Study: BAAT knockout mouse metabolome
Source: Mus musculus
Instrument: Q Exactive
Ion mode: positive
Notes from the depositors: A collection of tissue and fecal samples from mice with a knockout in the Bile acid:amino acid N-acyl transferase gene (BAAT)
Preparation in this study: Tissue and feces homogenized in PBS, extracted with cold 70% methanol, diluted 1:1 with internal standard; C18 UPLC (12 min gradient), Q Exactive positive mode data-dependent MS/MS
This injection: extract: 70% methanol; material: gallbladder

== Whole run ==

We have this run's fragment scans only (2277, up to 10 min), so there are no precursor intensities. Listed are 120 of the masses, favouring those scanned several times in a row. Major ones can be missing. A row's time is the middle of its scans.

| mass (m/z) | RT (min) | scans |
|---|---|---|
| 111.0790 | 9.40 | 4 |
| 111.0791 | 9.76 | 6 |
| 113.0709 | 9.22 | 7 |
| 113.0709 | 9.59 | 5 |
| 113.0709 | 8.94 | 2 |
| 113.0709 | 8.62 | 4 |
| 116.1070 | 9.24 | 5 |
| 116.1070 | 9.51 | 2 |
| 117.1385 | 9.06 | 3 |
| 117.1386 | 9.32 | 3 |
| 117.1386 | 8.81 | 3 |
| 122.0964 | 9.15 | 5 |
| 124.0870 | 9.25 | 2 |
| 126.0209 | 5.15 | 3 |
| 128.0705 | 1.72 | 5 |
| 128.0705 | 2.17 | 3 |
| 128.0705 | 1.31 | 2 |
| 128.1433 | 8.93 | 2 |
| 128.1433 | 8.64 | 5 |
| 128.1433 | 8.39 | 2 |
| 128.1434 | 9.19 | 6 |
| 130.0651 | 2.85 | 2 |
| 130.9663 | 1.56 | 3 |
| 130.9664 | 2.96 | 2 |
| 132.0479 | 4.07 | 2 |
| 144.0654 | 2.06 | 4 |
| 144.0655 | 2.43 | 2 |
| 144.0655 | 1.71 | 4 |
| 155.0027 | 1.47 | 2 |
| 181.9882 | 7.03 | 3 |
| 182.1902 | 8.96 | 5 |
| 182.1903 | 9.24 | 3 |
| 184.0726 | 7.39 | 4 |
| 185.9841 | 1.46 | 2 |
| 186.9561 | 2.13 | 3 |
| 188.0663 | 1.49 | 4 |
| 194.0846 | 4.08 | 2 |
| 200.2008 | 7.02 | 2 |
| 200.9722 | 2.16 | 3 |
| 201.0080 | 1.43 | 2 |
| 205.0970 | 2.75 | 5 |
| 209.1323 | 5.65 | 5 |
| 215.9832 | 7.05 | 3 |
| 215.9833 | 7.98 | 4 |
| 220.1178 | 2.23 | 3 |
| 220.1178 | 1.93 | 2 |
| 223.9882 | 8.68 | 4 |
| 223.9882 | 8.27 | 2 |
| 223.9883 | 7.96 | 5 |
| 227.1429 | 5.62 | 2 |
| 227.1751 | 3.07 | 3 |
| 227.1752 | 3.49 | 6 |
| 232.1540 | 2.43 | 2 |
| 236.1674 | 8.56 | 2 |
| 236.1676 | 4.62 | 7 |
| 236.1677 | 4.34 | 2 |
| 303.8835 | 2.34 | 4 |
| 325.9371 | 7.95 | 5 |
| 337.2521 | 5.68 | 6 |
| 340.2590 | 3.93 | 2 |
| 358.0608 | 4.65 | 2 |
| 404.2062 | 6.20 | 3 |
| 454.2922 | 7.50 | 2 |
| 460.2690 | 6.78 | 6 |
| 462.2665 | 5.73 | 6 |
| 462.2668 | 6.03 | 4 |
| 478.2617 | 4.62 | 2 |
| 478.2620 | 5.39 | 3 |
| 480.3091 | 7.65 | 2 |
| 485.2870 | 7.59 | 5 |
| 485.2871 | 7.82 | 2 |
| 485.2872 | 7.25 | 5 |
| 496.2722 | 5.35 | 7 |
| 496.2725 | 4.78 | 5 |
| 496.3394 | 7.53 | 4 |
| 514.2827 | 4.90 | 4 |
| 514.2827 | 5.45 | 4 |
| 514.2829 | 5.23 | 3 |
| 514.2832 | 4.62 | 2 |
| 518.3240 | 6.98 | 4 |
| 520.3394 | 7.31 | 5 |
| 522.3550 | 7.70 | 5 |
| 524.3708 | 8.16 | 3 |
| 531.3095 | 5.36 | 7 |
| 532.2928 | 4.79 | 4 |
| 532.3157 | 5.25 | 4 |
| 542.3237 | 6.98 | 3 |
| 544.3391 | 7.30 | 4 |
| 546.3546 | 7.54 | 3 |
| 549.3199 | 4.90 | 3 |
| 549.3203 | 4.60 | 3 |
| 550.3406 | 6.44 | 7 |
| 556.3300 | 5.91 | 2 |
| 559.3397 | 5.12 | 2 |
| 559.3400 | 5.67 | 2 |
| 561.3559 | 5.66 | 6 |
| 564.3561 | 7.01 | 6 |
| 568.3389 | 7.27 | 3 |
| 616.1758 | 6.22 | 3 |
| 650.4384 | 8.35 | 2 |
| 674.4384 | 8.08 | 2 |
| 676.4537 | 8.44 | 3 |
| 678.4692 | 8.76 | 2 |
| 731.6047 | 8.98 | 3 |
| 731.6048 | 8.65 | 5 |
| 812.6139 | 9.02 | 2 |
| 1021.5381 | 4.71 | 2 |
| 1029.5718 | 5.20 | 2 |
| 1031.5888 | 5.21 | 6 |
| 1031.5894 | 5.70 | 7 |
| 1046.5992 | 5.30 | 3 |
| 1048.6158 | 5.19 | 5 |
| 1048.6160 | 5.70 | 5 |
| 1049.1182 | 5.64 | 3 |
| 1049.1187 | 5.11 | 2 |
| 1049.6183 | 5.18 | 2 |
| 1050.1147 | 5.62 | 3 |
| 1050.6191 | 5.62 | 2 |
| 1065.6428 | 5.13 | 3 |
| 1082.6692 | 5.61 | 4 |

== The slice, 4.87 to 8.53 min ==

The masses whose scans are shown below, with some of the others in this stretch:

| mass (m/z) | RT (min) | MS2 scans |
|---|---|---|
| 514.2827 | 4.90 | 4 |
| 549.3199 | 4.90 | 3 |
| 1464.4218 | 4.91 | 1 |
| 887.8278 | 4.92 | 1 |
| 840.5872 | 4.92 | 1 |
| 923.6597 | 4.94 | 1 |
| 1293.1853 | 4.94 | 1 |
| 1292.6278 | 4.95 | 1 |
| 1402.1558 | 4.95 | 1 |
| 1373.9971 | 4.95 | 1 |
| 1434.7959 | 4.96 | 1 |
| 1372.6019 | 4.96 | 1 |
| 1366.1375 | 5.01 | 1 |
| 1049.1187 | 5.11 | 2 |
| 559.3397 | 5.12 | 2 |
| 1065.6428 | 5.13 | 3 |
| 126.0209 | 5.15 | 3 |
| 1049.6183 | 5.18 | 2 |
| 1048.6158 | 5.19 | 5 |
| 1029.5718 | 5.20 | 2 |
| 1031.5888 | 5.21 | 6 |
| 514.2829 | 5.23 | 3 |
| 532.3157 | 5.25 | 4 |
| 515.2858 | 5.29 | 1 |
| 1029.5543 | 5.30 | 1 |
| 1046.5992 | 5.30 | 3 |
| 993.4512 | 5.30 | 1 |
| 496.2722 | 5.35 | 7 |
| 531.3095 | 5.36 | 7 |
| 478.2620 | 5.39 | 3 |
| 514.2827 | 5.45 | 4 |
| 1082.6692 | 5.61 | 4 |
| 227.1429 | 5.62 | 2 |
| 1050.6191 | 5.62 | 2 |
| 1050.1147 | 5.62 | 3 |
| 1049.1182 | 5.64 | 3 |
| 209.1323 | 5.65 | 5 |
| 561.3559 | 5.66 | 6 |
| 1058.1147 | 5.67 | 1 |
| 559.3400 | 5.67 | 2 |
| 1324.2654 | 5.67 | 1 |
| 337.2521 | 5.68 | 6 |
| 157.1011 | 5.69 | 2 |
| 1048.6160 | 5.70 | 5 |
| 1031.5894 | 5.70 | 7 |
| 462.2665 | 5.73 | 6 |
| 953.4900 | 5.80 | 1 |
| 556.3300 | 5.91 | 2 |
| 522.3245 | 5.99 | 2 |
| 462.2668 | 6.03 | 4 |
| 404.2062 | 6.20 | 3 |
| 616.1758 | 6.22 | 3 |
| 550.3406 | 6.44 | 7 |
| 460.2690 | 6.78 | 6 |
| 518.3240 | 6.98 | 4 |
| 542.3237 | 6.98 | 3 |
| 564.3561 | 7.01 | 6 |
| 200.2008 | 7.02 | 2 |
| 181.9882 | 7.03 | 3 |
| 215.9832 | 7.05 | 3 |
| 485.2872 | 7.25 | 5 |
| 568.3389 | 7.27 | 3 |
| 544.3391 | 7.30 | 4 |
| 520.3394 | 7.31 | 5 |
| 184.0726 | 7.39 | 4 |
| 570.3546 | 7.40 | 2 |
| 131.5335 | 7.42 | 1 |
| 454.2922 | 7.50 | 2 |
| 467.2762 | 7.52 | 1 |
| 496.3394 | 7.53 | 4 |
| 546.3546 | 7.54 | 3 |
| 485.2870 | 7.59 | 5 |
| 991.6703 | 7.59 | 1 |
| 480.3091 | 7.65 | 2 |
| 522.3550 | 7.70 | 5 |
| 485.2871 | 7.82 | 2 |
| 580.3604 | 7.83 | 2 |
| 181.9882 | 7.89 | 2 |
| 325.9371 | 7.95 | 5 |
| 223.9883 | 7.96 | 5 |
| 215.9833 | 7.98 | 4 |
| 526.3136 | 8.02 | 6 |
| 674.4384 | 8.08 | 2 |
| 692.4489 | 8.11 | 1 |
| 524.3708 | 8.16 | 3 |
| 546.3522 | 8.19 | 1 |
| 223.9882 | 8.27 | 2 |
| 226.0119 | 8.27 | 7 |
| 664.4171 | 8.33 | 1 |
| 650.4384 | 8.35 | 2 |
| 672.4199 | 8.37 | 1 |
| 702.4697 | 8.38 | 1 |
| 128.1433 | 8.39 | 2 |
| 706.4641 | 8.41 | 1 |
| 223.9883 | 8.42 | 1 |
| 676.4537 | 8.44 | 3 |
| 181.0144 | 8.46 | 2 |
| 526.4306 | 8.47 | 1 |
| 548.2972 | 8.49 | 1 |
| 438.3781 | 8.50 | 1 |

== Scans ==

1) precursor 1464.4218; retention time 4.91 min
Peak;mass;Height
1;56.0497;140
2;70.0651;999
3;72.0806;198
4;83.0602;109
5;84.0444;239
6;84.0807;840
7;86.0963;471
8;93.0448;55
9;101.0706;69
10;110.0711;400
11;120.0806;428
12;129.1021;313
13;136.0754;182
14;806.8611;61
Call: Small ions: 136.0754 C8H10NO+, 129.1021 C6H13N2O+, 120.0806 C8H10N+, 110.0711 C5H8N3+, 101.0706 C4H9N2O+, 93.0448 C5H5N2+, 86.0963 C5H12N+, 84.0807 C5H10N+, 84.0444 C4H6NO+, 83.0602 C4H7N2+, 72.0806 C4H10N+, 70.0651 C4H8N+, 56.0497 C3H6N+. Commonly read as 136.0754 (tyrosine immonium), 120.0806 (phenylalanine immonium), 110.0711 (histidine immonium), though other structures fit.

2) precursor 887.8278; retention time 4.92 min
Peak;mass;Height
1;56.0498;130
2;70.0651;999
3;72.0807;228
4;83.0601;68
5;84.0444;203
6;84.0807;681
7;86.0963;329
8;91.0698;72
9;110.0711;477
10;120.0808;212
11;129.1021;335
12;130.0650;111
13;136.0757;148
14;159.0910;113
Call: Small ions: 159.0910 C10H11N2+, 136.0757 C8H10NO+, 130.0650 C9H8N+, 129.1021 C6H13N2O+, 120.0808 C8H10N+, 110.0711 C5H8N3+, 86.0963 C5H12N+, 84.0807 C5H10N+, 84.0444 C4H6NO+, 83.0601 C4H7N2+, 72.0807 C4H10N+, 70.0651 C4H8N+, 56.0498 C3H6N+. Commonly read as 120.0808 (phenylalanine immonium), 110.0711 (histidine immonium), 86.0963 (leucine or isoleucine immonium), though other structures fit.

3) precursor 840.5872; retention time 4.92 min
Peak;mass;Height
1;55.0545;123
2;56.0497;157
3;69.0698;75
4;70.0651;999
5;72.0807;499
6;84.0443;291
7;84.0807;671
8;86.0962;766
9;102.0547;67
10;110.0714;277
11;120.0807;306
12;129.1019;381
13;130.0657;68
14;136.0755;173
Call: Small ions: 136.0755 C8H10NO+, 129.1019 C6H13N2O+, 120.0807 C8H10N+, 110.0714 C5H8N3+, 102.0547 C4H8NO2+, 86.0962 C5H12N+, 84.0807 C5H10N+, 84.0443 C4H6NO+, 72.0807 C4H10N+, 70.0651 C4H8N+, 69.0698 C5H9+, 56.0497 C3H6N+, 55.0545 C4H7+. Commonly read as 136.0755 (tyrosine immonium), 120.0807 (phenylalanine immonium), 110.0714 (histidine immonium), though other structures fit.

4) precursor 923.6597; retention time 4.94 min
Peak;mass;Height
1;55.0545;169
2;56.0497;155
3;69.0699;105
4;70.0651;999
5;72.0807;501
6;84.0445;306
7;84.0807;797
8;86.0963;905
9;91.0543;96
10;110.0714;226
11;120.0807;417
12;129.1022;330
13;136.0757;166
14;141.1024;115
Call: Small ions: 141.1024 C7H13N2O+, 136.0757 C8H10NO+, 129.1022 C6H13N2O+, 120.0807 C8H10N+, 110.0714 C5H8N3+, 91.0543 C7H7+, 86.0963 C5H12N+, 84.0807 C5H10N+, 84.0445 C4H6NO+, 72.0807 C4H10N+, 70.0651 C4H8N+, 69.0699 C5H9+, 56.0497 C3H6N+, 55.0545 C4H7+. Commonly read as 136.0757 (tyrosine immonium), 120.0807 (phenylalanine immonium), 110.0714 (histidine immonium), though other structures fit.

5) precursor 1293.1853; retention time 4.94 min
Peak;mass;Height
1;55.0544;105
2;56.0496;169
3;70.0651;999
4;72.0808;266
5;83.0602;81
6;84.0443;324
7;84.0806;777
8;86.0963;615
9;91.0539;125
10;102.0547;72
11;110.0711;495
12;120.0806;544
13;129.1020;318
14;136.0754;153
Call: Small ions: 136.0754 C8H10NO+, 129.1020 C6H13N2O+, 120.0806 C8H10N+, 110.0711 C5H8N3+, 102.0547 C4H8NO2+, 91.0539 C7H7+, 86.0963 C5H12N+, 84.0806 C5H10N+, 84.0443 C4H6NO+, 83.0602 C4H7N2+, 72.0808 C4H10N+, 70.0651 C4H8N+, 56.0496 C3H6N+, 55.0544 C4H7+. Commonly read as 136.0754 (tyrosine immonium), 120.0806 (phenylalanine immonium), 110.0711 (histidine immonium), though other structures fit.

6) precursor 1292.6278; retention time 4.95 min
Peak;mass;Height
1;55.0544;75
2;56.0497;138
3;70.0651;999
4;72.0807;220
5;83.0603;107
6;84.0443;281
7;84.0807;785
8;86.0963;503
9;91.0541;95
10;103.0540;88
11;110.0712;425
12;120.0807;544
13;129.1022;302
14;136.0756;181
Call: Small ions: 136.0756 C8H10NO+, 129.1022 C6H13N2O+, 120.0807 C8H10N+, 110.0712 C5H8N3+, 103.0540 C8H7+, 91.0541 C7H7+, 86.0963 C5H12N+, 84.0807 C5H10N+, 84.0443 C4H6NO+, 83.0603 C4H7N2+, 72.0807 C4H10N+, 70.0651 C4H8N+, 56.0497 C3H6N+, 55.0544 C4H7+. Commonly read as 136.0756 (tyrosine immonium), 120.0807 (phenylalanine immonium), 110.0712 (histidine immonium), though other structures fit.

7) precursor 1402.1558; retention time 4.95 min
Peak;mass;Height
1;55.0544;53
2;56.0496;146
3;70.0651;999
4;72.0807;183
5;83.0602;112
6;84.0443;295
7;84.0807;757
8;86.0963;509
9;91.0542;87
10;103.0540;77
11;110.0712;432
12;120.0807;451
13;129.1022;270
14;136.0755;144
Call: Small ions: 136.0755 C8H10NO+, 129.1022 C6H13N2O+, 120.0807 C8H10N+, 110.0712 C5H8N3+, 103.0540 C8H7+, 91.0542 C7H7+, 86.0963 C5H12N+, 84.0807 C5H10N+, 84.0443 C4H6NO+, 83.0602 C4H7N2+, 72.0807 C4H10N+, 70.0651 C4H8N+, 56.0496 C3H6N+, 55.0544 C4H7+. Commonly read as 120.0807 (phenylalanine immonium), 110.0712 (histidine immonium), 86.0963 (leucine or isoleucine immonium), though other structures fit.

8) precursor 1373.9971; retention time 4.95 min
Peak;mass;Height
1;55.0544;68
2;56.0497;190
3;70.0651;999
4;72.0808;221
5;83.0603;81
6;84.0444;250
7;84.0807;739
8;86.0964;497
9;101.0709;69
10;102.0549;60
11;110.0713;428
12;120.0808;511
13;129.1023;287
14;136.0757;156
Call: Small ions: 136.0757 C8H10NO+, 129.1023 C6H13N2O+, 120.0808 C8H10N+, 110.0713 C5H8N3+, 102.0549 C4H8NO2+, 101.0709 C4H9N2O+, 86.0964 C5H12N+, 84.0807 C5H10N+, 84.0444 C4H6NO+, 83.0603 C4H7N2+, 72.0808 C4H10N+, 70.0651 C4H8N+, 56.0497 C3H6N+, 55.0544 C4H7+. Commonly read as 136.0757 (tyrosine immonium), 120.0808 (phenylalanine immonium), 110.0713 (histidine immonium), though other structures fit.

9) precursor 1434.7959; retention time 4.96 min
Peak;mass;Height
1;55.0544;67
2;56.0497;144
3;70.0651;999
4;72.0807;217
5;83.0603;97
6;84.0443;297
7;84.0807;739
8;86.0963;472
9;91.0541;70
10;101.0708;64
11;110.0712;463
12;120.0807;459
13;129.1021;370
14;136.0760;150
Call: Small ions: 136.0760 C8H10NO+, 129.1021 C6H13N2O+, 120.0807 C8H10N+, 110.0712 C5H8N3+, 101.0708 C4H9N2O+, 91.0541 C7H7+, 86.0963 C5H12N+, 84.0807 C5H10N+, 84.0443 C4H6NO+, 83.0603 C4H7N2+, 72.0807 C4H10N+, 70.0651 C4H8N+, 56.0497 C3H6N+, 55.0544 C4H7+. Commonly read as 136.0760 (tyrosine immonium), 120.0807 (phenylalanine immonium), 110.0712 (histidine immonium), though other structures fit.

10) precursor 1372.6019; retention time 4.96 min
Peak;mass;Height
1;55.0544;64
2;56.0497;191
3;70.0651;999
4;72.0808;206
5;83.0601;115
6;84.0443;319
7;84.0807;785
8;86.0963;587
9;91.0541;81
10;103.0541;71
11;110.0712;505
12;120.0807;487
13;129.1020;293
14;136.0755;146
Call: Small ions: 136.0755 C8H10NO+, 129.1020 C6H13N2O+, 120.0807 C8H10N+, 110.0712 C5H8N3+, 103.0541 C8H7+, 91.0541 C7H7+, 86.0963 C5H12N+, 84.0807 C5H10N+, 84.0443 C4H6NO+, 83.0601 C4H7N2+, 72.0808 C4H10N+, 70.0651 C4H8N+, 56.0497 C3H6N+, 55.0544 C4H7+. Commonly read as 120.0807 (phenylalanine immonium), 110.0712 (histidine immonium), 86.0963 (leucine or isoleucine immonium), though other structures fit.

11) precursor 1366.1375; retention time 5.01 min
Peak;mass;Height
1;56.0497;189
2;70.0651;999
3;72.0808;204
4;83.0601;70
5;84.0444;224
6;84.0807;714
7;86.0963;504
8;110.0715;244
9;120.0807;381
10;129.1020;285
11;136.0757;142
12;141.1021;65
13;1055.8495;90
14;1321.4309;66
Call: Small ions: 141.1021 C7H13N2O+, 136.0757 C8H10NO+, 129.1020 C6H13N2O+, 120.0807 C8H10N+, 110.0715 C5H8N3+, 86.0963 C5H12N+, 84.0807 C5H10N+, 84.0444 C4H6NO+, 83.0601 C4H7N2+, 72.0808 C4H10N+, 70.0651 C4H8N+, 56.0497 C3H6N+. Commonly read as 120.0807 (phenylalanine immonium), 110.0715 (histidine immonium), 86.0963 (leucine or isoleucine immonium), though other structures fit.

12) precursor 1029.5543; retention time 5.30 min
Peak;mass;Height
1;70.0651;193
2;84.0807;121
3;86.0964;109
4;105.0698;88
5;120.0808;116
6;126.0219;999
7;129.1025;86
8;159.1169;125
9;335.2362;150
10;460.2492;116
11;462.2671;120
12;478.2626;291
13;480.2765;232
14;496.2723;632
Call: Small ions: 159.1169 C12H15+, 129.1025 C6H13N2O+, 120.0808 C8H10N+, 105.0698 C8H9+, 86.0964 C5H12N+, 84.0807 C5H10N+, 70.0651 C4H8N+. Commonly read as 70.0651 (proline immonium), though other structures fit.

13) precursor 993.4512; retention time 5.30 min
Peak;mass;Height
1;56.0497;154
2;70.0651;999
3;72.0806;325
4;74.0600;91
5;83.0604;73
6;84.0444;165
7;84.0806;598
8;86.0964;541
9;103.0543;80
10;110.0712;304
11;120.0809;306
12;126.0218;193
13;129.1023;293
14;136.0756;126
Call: Small ions: 136.0756 C8H10NO+, 129.1023 C6H13N2O+, 120.0809 C8H10N+, 110.0712 C5H8N3+, 103.0543 C8H7+, 86.0964 C5H12N+, 84.0806 C5H10N+, 84.0444 C4H6NO+, 83.0604 C4H7N2+, 74.0600 C3H8NO+, 72.0806 C4H10N+, 70.0651 C4H8N+, 56.0497 C3H6N+. Commonly read as 120.0809 (phenylalanine immonium), 110.0712 (histidine immonium), 86.0964 (leucine or isoleucine immonium), though other structures fit.

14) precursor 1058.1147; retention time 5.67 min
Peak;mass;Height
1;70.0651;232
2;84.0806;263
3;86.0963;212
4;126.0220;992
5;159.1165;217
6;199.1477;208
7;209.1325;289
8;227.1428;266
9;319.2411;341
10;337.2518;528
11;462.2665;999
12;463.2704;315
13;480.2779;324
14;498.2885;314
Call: Small ions: 159.1165 C12H15+, 86.0963 C5H12N+, 84.0806 C5H10N+, 70.0651 C4H8N+. Commonly read as 86.0963 (leucine or isoleucine immonium), 84.0806 (lysine or pipecolate immonium), 70.0651 (proline immonium), though other structures fit.

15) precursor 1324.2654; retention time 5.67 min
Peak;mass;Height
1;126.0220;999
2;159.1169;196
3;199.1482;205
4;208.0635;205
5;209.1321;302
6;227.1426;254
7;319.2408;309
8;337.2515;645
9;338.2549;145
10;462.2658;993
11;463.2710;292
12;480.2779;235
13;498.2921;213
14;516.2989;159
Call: Small ions: 159.1169 C12H15+.

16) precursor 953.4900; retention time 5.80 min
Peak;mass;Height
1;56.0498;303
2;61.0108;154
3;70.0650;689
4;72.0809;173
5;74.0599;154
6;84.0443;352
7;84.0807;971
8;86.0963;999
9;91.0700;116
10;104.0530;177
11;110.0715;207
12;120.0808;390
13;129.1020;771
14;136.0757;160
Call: Small ions: 136.0757 C8H10NO+, 129.1020 C6H13N2O+, 120.0808 C8H10N+, 110.0715 C5H8N3+, 86.0963 C5H12N+, 84.0807 C5H10N+, 84.0443 C4H6NO+, 74.0599 C3H8NO+, 72.0809 C4H10N+, 70.0650 C4H8N+, 56.0498 C3H6N+. Commonly read as 136.0757 (tyrosine immonium), 120.0808 (phenylalanine immonium), 110.0715 (histidine immonium), though other structures fit.

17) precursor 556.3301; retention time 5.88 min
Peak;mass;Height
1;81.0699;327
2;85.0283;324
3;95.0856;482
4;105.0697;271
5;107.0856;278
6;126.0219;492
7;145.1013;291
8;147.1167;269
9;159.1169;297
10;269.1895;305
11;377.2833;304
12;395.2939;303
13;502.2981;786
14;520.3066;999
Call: Likely formula C29H49NO7S ([M+H]+, ion C29H50NO7S+). Likely class: Steroids and steroid derivatives.
Assigned peaks:
- m/z 502.2981 C29H44NO4S+
- m/z 395.2939 C27H39O2+
- m/z 377.2833 C27H37O+
- m/z 269.1895 C19H25O+
- m/z 159.1169 C12H15+
- m/z 147.1167 C11H15+
- m/z 145.1013 C11H13+
- m/z 126.0219 C2H8NO3S+
- m/z 107.0856 C8H11+
- m/z 105.0697 C8H9+
- m/z 95.0856 C7H11+
- m/z 85.0283 C4H5O2+
- m/z 81.0699 C6H9+

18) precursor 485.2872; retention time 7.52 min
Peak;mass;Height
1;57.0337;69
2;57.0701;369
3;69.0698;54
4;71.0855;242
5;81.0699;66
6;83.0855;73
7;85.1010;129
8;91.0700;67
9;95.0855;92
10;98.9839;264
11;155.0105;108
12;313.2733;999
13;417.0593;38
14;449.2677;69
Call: A weak lead: LPG 16:0, C22H45O9P, [M+H]+.
Assigned peaks:
- m/z 313.2733 C19H37O3+
- m/z 155.0105 C3H8O5P+
- m/z 98.9839 H4O4P+
- m/z 95.0855 C7H11+
- m/z 85.1010 C6H13+
- m/z 83.0855 C6H11+
- m/z 81.0699 C6H9+
- m/z 71.0855 C5H11+
- m/z 69.0698 C5H9+
- m/z 57.0701 C4H9+
- m/z 57.0337 C3H5O+

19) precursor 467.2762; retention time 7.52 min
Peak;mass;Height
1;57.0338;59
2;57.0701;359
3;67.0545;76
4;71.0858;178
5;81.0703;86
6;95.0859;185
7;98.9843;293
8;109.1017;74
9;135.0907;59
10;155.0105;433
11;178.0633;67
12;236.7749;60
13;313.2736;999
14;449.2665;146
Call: Appears at about the same time as scan 18, and together they fit one molecule, C22H45O9P, as [M+H]+ there and [M+H-H2O]+ here. The ion is then C22H44O8P+.
Assigned peaks:
- m/z 449.2665 C22H42O7P+
- m/z 313.2736 C19H37O3+
- m/z 155.0105 C3H8O5P+
- m/z 109.1017 C8H13+
- m/z 98.9843 H4O4P+
- m/z 95.0859 C7H11+
- m/z 81.0703 C6H9+
- m/z 71.0858 C5H11+
- m/z 67.0545 C5H7+
- m/z 57.0701 C4H9+
- m/z 57.0338 C3H5O+

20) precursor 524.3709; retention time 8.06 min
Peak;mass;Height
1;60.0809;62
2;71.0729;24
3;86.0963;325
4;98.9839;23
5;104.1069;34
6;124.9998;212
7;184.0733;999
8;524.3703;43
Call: Fragments are those of a lysophosphatidylcholine. Mass fits LPC 18:0, C26H54NO7P, as [M+H]+.
Assigned peaks:
- m/z 524.3703 C26H55NO7P+ precursor
- m/z 184.0733 C5H15NO4P+
- m/z 124.9998 C2H6O4P+
- m/z 86.0963 C5H12N+
- m/z 60.0809 C3H10N+

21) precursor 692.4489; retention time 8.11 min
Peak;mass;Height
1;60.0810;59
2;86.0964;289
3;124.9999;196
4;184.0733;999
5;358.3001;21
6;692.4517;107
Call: Best ion formula, uncertain: C35H67NO10P+.
Assigned peaks:
- m/z 692.4517 C35H67NO10P+ precursor
- m/z 184.0733 C5H15NO4P+
- m/z 124.9999 C2H6O4P+
- m/z 86.0964 C5H12N+
- m/z 60.0810 C3H10N+

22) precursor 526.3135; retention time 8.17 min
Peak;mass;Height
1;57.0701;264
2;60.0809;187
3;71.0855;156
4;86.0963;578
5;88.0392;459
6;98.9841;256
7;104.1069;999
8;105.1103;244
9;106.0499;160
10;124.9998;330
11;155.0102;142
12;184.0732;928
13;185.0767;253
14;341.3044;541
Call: A weak lead: LPS 18:0, C24H48NO9P, [M+H]+.
Assigned peaks:
- m/z 341.3044 C21H41O3+
- m/z 184.0732 C5H15NO4P+
- m/z 155.0102 C3H8O5P+
- m/z 124.9998 C2H6O4P+
- m/z 106.0499 C3H8NO3+
- m/z 104.1069 C5H14NO+
- m/z 98.9841 H4O4P+
- m/z 88.0392 C3H6NO2+
- m/z 86.0963 C5H12N+
- m/z 71.0855 C5H11+
- m/z 60.0809 C3H10N+
- m/z 57.0701 C4H9+

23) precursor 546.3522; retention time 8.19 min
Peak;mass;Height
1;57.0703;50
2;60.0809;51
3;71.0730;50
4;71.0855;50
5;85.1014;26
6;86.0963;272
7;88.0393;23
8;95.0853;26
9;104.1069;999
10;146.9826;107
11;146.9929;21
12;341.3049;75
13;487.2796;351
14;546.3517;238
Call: Appears at about the same time as scan 20, and together they fit one molecule, C26H54NO7P, as [M+H]+ there and [M+Na]+ here. So this ion is probably C26H54NNaO7P+.
Assigned peaks:
- m/z 546.3517 C26H54NNaO7P+ precursor
- m/z 487.2796 C23H45NaO7P+
- m/z 341.3049 C21H41O3+
- m/z 146.9826 C2H5NaO4P+
- m/z 104.1069 C5H14NO+
- m/z 86.0963 C5H12N+
- m/z 71.0855 C5H11+
- m/z 60.0809 C3H10N+
- m/z 57.0703 C4H9+

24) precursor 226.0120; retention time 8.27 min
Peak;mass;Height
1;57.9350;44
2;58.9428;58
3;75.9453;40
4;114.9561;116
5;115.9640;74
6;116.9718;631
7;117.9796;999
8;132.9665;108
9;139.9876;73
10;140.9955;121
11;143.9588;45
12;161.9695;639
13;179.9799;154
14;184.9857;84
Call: Likely inorganic or metal-containing ion.

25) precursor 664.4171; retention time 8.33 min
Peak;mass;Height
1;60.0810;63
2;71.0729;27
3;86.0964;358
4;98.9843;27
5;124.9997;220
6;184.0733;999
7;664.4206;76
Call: Best ion formula, uncertain: C33H63NO10P+.
Assigned peaks:
- m/z 664.4206 C33H63NO10P+ precursor
- m/z 184.0733 C5H15NO4P+
- m/z 124.9997 C2H6O4P+
- m/z 86.0964 C5H12N+
- m/z 60.0810 C3H10N+

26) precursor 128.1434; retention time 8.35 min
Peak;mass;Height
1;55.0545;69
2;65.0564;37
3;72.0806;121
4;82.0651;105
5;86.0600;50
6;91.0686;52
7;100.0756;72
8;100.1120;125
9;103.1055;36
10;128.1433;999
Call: Ion formula C8H18N+; adduct and structure open.

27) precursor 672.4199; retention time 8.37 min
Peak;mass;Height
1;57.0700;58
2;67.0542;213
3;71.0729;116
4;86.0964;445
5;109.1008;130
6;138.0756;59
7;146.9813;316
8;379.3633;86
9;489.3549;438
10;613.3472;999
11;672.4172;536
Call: Likely formula C33H64NO9P ([M+Na]+, ion C33H64NNaO9P+).
Assigned peaks:
- m/z 672.4172 C33H64NNaO9P+ precursor
- m/z 613.3472 C30H55NaO9P+
- m/z 489.3549 C28H50NaO5+
- m/z 146.9813 C2H5NaO4P+
- m/z 138.0756 C4H12NO4+
- m/z 109.1008 C8H13+
- m/z 86.0964 C5H12N+
- m/z 67.0542 C5H7+
- m/z 57.0700 C4H9+

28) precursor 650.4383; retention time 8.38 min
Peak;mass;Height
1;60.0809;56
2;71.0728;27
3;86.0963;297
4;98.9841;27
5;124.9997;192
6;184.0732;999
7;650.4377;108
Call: Comes out with scan 27, and the two masses fit one molecule, C33H64NO9P, as [M+Na]+ there and [M+H]+ here. From this scan alone: Probably PC 25:1;O, C33H65NO9P, as [M]+.
Assigned peaks:
- m/z 650.4377 C33H65NO9P+ precursor
- m/z 184.0732 C5H15NO4P+
- m/z 124.9997 C2H6O4P+
- m/z 86.0963 C5H12N+
- m/z 60.0809 C3H10N+

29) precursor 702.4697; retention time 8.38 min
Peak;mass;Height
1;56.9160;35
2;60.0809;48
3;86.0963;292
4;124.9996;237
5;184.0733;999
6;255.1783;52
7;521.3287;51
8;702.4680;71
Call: Best ion formula, uncertain: C37H69NO9P+.
Assigned peaks:
- m/z 702.4680 C37H69NO9P+ precursor
- m/z 184.0733 C5H15NO4P+
- m/z 124.9996 C2H6O4P+
- m/z 86.0963 C5H12N+
- m/z 60.0809 C3H10N+

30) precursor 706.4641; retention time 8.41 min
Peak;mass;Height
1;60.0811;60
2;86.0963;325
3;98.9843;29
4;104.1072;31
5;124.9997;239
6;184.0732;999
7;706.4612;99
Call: Ion formula C36H69NO10P+; adduct and structure open. Likely class: Glycerophospholipids.
Assigned peaks:
- m/z 706.4612 C36H69NO10P+ precursor
- m/z 184.0732 C5H15NO4P+
- m/z 124.9997 C2H6O4P+
- m/z 86.0963 C5H12N+
- m/z 60.0811 C3H10N+

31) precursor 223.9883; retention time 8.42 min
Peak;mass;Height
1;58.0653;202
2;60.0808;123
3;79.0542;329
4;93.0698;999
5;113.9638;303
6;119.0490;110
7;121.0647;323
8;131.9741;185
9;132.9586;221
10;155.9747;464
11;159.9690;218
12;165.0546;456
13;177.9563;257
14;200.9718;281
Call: Likely inorganic or metal-containing ion.

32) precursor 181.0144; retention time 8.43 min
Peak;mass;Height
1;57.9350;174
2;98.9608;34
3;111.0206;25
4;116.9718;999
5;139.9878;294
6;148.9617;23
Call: Likely inorganic or metal-containing ion.

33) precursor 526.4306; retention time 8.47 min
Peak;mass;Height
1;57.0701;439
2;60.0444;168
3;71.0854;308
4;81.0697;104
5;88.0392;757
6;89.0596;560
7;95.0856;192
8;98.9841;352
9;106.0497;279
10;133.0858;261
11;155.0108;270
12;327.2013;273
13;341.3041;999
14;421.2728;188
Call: Best ion formula, uncertain: C27H60NO8+. A better scan would help confirm this.
Assigned peaks:
- m/z 327.2013 C14H31O8+
- m/z 95.0856 C7H11+
- m/z 81.0697 C6H9+
- m/z 71.0854 C5H11+
- m/z 57.0701 C4H9+

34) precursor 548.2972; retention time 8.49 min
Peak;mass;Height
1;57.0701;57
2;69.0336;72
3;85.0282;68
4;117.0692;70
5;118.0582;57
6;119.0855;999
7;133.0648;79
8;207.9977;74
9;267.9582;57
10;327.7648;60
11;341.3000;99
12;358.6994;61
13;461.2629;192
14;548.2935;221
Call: Best ion formula, uncertain: C24H48NNaO9P+. This ion alone may not settle the call.
Assigned peaks:
- m/z 548.2935 C24H48NNaO9P+ precursor
- m/z 461.2629 C21H43NaO7P+
- m/z 207.9977 C3H8NNaO6P+
- m/z 133.0648 C9H9O+
- m/z 119.0855 C9H11+
- m/z 117.0692 C9H9+
- m/z 85.0282 C4H5O2+
- m/z 69.0336 C4H5O+
- m/z 57.0701 C4H9+

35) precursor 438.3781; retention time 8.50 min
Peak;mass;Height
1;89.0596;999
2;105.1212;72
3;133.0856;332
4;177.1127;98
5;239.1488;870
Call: Likely formula C23H48O6 ([M+NH4]+, ion C23H52NO6+). Likely class: Organooxygen compounds.
Candidates for C23H48O6 [M+NH4]+, with the chance of each:
- 2-[2-[2-[2-(2-tridecoxyethoxy)ethoxy]ethoxy]ethoxy]ethanol, CCCCCCCCCCCCCOCCOCCOCCOCCOCCO (0.15)
- CCCCCCCCCCCC(C)OCCOCCOCCOCCOCCO (in silico) (0.05)
- something else (0.80)
Assigned peaks:
- m/z 239.1488 C10H23O6+

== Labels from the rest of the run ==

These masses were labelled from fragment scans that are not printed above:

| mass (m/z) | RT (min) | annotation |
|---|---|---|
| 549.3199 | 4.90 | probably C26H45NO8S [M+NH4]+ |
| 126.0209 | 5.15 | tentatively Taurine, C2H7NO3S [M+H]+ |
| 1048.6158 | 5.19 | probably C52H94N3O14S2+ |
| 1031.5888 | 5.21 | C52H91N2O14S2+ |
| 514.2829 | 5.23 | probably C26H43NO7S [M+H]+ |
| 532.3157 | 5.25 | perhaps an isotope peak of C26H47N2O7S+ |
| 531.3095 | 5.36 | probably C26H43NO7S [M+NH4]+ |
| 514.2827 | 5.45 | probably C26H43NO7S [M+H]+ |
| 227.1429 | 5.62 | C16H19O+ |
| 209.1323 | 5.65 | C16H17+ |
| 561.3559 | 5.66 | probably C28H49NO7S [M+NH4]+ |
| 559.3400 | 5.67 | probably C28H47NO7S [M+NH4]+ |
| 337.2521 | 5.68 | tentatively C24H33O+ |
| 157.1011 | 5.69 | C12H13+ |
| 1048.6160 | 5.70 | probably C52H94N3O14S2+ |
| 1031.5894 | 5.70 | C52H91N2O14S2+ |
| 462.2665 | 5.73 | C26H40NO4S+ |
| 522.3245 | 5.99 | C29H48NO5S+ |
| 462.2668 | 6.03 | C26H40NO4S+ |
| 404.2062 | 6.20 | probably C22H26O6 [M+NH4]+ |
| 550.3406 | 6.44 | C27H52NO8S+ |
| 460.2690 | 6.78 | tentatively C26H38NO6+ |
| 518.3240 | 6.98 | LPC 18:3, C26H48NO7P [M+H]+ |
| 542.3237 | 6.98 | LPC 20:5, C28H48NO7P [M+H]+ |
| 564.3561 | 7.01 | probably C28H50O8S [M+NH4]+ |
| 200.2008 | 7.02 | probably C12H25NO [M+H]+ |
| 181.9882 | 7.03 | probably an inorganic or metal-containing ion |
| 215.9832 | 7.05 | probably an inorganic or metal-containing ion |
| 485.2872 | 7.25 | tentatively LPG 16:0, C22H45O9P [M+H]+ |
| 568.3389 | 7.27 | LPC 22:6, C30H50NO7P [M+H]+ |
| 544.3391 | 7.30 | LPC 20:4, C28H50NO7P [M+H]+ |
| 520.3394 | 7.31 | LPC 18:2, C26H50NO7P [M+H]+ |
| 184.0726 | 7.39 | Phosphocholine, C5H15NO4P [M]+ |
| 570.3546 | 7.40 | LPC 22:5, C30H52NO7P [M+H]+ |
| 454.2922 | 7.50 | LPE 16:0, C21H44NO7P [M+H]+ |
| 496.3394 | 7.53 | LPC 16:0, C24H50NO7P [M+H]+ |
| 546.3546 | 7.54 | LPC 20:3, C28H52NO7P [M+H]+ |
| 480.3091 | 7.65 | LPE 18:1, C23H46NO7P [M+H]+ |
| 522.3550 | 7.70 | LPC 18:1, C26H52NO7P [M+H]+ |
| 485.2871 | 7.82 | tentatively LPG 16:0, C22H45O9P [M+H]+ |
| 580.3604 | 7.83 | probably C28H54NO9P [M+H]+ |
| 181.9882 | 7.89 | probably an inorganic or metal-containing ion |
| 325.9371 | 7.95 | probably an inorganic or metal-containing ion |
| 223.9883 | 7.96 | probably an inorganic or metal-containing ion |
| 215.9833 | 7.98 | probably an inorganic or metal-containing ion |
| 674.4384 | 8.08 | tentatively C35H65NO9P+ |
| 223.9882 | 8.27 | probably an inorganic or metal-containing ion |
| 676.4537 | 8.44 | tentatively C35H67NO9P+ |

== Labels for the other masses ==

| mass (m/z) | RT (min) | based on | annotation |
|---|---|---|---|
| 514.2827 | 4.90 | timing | probably [M+H-H2O]+ of the molecule that gives 549.3199 (C26H45NO8S) |
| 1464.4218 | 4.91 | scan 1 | not assigned |
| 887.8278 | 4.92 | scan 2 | not assigned |
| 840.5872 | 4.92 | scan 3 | not assigned |
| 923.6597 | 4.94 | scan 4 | not assigned |
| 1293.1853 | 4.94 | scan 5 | not assigned |
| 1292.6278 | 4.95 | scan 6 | not assigned |
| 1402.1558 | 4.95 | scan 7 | not assigned |
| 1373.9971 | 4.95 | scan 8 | not assigned |
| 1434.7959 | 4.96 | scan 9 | not assigned |
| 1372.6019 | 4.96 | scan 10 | not assigned |
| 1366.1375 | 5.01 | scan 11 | not assigned |
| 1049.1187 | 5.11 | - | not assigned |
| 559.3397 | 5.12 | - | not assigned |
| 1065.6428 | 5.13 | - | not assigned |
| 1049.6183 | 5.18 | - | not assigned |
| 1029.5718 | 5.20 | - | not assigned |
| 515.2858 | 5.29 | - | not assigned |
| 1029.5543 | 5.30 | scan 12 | not assigned |
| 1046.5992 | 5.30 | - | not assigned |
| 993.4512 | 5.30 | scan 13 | not assigned |
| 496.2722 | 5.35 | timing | probably [M+H-H2O]+ of the molecule that gives 531.3095 (C26H43NO7S) |
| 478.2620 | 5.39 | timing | probably [M+H-2H2O]+ of the molecule that gives 514.2827 (C26H43NO7S) |
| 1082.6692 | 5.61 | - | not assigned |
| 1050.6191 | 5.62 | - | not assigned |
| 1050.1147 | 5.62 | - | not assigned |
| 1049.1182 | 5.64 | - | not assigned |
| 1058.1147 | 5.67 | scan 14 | not assigned |
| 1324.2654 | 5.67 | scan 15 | not assigned |
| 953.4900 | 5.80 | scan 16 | not assigned |
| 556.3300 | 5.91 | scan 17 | probably C29H49NO7S [M+H]+ |
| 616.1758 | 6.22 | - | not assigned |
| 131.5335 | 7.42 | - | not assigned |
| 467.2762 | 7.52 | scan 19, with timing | probably [M+H-H2O]+ of the molecule that gives 485.2870 (tentatively LPG 16:0) |
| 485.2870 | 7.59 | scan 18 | tentatively LPG 16:0, C22H45O9P [M+H]+ |
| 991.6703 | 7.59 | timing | probably [2M+H]+ of the molecule that gives 496.3394 (LPC 16:0) |
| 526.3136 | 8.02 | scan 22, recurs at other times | tentatively LPS 18:0, C24H48NO9P [M+H]+ (perhaps background, or a peak's tail) |
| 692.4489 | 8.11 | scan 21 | tentatively C35H67NO10P+ |
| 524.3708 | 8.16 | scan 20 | LPC 18:0, C26H54NO7P [M+H]+ |
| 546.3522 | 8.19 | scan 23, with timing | probably [M+Na]+ of the molecule that gives 524.3708 (LPC 18:0) |
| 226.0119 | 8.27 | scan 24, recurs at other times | probably an inorganic or metal-containing ion (perhaps background, or a peak's tail) |
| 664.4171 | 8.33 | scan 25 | tentatively C33H63NO10P+ |
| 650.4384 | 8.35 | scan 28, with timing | likely PC 25:1;O, C33H65NO9P [M]+, though it may just be [M+H]+ of the molecule that gives 672.4199 (C33H64NO9P) |
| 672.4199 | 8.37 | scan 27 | probably C33H64NO9P [M+Na]+ |
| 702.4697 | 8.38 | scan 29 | tentatively C37H69NO9P+ |
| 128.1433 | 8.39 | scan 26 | probably C8H18N+ |
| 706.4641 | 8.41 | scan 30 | C36H69NO10P+ |
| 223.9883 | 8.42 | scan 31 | probably an inorganic or metal-containing ion |
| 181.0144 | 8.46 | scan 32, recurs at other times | probably an inorganic or metal-containing ion (perhaps background, or a peak's tail) |
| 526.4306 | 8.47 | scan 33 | tentatively C27H60NO8+ |
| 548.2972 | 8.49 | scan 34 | tentatively C24H48NNaO9P+ |
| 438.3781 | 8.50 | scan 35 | probably C23H48O6 [M+NH4]+ |

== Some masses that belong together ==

- At 4.90 min, 2 masses probably come from one molecule, C26H45NO8S: 549.3199 [M+NH4]+ and 514.2827 [M+H-H2O]+.
- At 5.36 min, 2 masses probably come from one molecule, C26H43NO7S: 531.3095 [M+NH4]+ and 496.2722 [M+H-H2O]+.
- At 5.45 min, 2 masses probably come from one molecule, C26H43NO7S: 514.2827 [M+H]+ and 478.2620 [M+H-2H2O]+.
- At 7.53 min, 2 masses probably come from one molecule, LPC 16:0 (C24H50NO7P): 496.3394 [M+H]+ and 991.6703 [2M+H]+.
- At 7.59 min, 2 masses probably come from one molecule, tentatively LPG 16:0 (C22H45O9P): 485.2870 [M+H]+ and 467.2762 [M+H-H2O]+.
- At 8.16 min, 2 masses probably come from one molecule, LPC 18:0 (C26H54NO7P): 524.3708 [M+H]+ and 546.3522 [M+Na]+.